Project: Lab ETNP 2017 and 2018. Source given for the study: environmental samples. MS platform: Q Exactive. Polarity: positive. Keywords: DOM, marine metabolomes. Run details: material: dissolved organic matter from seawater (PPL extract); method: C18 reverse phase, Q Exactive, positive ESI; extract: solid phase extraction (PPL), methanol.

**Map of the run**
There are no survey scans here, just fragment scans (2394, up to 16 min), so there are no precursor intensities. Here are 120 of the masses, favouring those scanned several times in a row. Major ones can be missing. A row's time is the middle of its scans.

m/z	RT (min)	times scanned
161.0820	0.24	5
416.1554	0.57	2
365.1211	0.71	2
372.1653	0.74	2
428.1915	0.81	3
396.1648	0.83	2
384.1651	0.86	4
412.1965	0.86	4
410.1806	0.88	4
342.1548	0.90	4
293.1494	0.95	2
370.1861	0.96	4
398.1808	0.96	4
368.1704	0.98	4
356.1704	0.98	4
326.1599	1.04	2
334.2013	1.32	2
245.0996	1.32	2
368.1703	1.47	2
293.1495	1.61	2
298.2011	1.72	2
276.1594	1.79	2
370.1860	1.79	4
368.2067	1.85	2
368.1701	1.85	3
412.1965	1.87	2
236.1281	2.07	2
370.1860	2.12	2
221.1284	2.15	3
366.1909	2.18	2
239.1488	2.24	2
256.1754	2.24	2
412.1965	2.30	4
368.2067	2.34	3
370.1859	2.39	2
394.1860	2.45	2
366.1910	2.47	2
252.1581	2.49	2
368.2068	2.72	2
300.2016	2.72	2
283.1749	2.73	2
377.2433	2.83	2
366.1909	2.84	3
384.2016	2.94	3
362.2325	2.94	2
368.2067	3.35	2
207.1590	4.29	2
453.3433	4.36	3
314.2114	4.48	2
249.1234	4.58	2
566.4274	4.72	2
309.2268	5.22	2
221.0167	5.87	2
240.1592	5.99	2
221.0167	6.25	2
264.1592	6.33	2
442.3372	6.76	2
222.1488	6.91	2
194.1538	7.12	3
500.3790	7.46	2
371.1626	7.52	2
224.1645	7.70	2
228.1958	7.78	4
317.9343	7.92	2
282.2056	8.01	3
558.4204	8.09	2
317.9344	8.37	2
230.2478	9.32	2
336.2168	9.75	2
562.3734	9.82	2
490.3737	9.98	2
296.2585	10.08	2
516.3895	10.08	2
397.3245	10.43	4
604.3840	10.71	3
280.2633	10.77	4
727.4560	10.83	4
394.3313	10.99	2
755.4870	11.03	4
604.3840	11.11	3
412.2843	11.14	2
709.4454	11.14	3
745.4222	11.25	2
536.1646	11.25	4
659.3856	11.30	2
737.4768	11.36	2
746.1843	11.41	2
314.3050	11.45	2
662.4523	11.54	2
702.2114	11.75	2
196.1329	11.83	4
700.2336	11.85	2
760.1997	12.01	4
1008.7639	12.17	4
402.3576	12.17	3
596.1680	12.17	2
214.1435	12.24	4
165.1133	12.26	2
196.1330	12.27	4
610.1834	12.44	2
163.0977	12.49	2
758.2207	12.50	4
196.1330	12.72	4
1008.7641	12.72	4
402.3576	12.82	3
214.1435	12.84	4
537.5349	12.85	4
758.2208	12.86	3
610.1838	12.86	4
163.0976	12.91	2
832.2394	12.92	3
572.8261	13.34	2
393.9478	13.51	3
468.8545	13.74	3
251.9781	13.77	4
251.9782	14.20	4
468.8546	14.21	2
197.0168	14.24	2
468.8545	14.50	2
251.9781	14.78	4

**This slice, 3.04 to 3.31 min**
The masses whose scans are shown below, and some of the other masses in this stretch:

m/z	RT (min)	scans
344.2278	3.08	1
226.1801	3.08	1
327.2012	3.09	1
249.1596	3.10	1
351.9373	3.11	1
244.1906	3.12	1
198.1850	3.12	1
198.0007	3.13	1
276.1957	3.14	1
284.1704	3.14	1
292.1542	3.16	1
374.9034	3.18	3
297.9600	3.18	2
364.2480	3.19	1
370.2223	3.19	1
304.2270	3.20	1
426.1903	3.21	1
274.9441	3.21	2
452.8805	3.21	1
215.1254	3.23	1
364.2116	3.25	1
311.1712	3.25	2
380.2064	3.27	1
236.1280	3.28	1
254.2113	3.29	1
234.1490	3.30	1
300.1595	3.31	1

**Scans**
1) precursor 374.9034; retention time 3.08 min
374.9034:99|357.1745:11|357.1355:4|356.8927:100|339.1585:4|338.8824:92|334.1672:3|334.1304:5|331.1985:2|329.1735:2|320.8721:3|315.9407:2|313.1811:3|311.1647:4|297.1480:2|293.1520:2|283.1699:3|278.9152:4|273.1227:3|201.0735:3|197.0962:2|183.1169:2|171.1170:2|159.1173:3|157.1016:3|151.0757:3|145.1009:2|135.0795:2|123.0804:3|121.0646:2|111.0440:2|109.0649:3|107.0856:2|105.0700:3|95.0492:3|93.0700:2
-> Likely inorganic or metal-containing ion.

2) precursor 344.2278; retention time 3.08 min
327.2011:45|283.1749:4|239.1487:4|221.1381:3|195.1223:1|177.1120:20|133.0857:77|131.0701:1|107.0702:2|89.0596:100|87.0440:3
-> C14H30O8, seen as [M+NH4]+; assigned to heptaethylene glycol, OCCOCCOCCOCCOCCOCCOCCO. Class: Organooxygen compounds.
Chance of each structure for C14H30O8 [M+NH4]+: heptaethylene glycol, OCCOCCOCCOCCOCCOCCOCCO 0.96; none of these 0.04
Peaks: 89.0596 = C4H9O2+; 133.0857 = C6H13O3+; 177.1120 = C8H17O4+; 327.2011 = C14H31O8+ loss of NH3

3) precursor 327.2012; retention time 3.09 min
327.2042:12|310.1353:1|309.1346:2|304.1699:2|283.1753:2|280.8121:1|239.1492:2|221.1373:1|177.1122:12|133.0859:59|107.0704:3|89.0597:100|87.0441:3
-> Appears at about the same time as scan 2, and together they fit one molecule, C14H30O8, as [M+NH4]+ there and [M+H]+ here. So this ion is probably C14H31O8+.
Peaks: 89.0597 = C4H9O2+; 133.0859 = C6H13O3+; 177.1122 = C8H17O4+; 327.2042 = precursor

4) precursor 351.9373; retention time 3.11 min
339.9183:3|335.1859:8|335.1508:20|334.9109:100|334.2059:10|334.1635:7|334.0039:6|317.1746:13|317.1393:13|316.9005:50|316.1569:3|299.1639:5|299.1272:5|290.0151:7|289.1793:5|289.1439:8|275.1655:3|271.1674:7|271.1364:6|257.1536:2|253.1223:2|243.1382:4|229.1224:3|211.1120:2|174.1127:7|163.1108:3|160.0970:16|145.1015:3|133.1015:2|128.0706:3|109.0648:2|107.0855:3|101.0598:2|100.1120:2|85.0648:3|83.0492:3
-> Losses from the precursor: NH3 to 334.9109, H2O + NH3 to 316.9005.

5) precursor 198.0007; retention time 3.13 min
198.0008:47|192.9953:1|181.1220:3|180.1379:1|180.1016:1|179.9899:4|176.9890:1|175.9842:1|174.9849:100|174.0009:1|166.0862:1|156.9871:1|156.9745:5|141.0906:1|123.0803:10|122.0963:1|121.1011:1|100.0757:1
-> Likely metal adduct ion.

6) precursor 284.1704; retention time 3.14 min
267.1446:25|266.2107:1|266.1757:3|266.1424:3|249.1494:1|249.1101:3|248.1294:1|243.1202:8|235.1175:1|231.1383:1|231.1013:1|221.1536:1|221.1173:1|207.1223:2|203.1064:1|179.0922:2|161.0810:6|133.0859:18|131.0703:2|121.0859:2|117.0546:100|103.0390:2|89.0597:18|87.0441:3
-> Tentatively COC(=O)COCCOCCOCCOCCO (C11H22O7, [M+NH4]+). Class: Carboxylic acids and derivatives.
Chance of each structure for C11H22O7 [M+NH4]+: COC(=O)COCCOCCOCCOCCO 0.69; none of these 0.31
Peaks: 89.0597 = C4H9O2+; 117.0546 = C5H9O3+; 133.0859 = C6H13O3+; 267.1446 = C11H23O7+ loss of NH3

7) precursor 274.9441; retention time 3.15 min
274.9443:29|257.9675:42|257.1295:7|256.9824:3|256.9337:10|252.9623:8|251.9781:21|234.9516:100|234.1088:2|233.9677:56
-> Likely inorganic or metal-containing ion.

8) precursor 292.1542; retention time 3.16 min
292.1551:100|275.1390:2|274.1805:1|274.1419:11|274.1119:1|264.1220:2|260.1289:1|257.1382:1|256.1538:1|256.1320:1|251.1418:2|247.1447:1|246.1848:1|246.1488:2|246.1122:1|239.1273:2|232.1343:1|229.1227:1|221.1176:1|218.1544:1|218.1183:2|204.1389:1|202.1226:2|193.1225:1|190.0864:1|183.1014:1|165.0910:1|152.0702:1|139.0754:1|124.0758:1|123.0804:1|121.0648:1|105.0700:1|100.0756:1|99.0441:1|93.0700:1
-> The ion is C16H22NO4+.

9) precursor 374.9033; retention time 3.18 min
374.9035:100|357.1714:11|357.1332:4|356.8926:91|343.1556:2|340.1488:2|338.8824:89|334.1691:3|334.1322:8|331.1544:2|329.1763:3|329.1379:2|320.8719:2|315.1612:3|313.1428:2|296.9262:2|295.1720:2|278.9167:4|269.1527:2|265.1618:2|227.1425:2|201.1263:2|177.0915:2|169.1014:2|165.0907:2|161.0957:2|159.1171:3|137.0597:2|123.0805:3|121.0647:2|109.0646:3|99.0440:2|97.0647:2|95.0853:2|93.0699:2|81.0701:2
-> Likely inorganic or metal-containing ion.

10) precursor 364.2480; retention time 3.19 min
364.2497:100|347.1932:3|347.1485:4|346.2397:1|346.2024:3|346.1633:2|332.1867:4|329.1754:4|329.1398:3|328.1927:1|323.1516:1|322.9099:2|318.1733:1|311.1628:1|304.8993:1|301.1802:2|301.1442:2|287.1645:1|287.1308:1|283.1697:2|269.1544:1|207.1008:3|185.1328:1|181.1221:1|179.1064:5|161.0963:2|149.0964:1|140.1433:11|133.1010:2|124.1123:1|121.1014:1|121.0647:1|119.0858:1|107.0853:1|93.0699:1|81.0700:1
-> Tentative composition C21H34NO4+.

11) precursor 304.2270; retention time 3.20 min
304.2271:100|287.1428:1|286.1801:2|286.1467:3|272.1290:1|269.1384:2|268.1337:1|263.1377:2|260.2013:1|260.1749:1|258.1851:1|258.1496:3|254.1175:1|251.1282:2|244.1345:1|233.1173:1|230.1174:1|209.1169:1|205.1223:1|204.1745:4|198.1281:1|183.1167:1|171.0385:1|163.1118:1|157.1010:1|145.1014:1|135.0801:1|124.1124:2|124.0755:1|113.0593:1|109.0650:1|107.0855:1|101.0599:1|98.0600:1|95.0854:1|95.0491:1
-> Tentative composition C19H30NO2+.

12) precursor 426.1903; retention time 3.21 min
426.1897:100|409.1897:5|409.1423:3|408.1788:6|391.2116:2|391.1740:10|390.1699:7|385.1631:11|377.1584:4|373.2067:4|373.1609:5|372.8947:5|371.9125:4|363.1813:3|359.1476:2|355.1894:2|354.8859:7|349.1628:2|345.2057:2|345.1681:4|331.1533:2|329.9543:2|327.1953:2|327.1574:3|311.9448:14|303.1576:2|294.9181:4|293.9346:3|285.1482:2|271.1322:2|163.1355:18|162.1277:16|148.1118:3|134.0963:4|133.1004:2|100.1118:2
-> Losses from the precursor: H2O to 408.1788, 2 H2O to 390.1699. Small ions: 162.1277 C11H16N+, 148.1118 C10H14N+, 134.0963 C9H12N+, 100.1118 C6H14N+.

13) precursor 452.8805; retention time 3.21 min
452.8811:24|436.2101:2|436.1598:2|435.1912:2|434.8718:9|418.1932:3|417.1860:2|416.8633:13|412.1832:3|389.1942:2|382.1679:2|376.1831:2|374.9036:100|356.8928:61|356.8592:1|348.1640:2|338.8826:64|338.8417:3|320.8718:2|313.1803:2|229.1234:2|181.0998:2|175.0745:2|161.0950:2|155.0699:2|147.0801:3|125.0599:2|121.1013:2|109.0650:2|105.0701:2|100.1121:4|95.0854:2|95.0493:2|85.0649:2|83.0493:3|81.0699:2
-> Likely inorganic or metal-containing ion.

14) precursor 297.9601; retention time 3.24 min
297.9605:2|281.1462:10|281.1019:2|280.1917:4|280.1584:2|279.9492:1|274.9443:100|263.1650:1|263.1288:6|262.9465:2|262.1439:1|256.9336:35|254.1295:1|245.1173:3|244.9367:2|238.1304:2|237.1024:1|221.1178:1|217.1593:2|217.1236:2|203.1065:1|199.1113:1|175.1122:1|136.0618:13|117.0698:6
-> No confident match or formula.

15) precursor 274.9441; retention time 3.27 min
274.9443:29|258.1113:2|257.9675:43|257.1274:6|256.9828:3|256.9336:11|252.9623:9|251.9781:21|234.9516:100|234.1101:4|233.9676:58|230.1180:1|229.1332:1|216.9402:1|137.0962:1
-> Likely inorganic or metal-containing ion.

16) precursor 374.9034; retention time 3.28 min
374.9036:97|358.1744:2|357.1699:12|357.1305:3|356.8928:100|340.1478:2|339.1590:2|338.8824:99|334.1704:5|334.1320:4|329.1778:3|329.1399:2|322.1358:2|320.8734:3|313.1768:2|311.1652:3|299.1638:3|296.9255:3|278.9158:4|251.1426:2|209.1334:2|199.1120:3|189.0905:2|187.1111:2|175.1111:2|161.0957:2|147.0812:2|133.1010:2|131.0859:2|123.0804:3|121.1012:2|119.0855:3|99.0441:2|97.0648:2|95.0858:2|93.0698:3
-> Likely inorganic or metal-containing ion.

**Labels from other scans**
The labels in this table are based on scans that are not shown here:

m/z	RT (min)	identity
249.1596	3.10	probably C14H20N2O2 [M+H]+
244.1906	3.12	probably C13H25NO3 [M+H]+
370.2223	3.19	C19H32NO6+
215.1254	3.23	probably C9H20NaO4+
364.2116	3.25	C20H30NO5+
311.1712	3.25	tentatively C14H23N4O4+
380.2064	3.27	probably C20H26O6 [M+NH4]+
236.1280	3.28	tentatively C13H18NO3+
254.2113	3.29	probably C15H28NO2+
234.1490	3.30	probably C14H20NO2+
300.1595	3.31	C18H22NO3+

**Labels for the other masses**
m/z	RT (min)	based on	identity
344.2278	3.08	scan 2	heptaethylene glycol, C14H30O8 [M+NH4]+, usually a lab contaminant
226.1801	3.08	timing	probably [M+H-H2O]+ of the molecule that gives 244.1906 (C13H25NO3)
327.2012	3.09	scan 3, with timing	probably [M+H]+ of the molecule that gives 344.2278 (heptaethylene glycol), usually a lab contaminant
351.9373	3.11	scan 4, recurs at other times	not assigned (perhaps background, or a peak's tail)
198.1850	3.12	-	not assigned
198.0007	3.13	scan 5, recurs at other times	probably a metal adduct ion (perhaps background, or a peak's tail)
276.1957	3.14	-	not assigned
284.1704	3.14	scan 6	tentatively COC(=O)COCCOCCOCCOCCO, C11H22O7 [M+NH4]+, usually a lab contaminant
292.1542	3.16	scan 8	probably C16H22NO4+
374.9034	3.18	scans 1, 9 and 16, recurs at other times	probably an inorganic or metal-containing ion (perhaps background, or a peak's tail)
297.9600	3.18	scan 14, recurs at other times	not assigned (perhaps background, or a peak's tail)
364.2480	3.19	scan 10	tentatively C21H34NO4+
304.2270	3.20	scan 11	tentatively C19H30NO2+
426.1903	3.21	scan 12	not assigned
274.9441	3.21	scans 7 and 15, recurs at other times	probably an inorganic or metal-containing ion (perhaps background, or a peak's tail)
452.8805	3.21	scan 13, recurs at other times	probably an inorganic or metal-containing ion (perhaps background, or a peak's tail)

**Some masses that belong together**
- At 3.08 min, 2 masses probably come from one molecule, heptaethylene glycol (C14H30O8), usually a lab contaminant: 344.2278 [M+NH4]+ and 327.2012 [M+H]+.
- At 3.12 min, 2 masses probably come from one molecule, C13H25NO3: 244.1906 [M+H]+ and 226.1801 [M+H-H2O]+.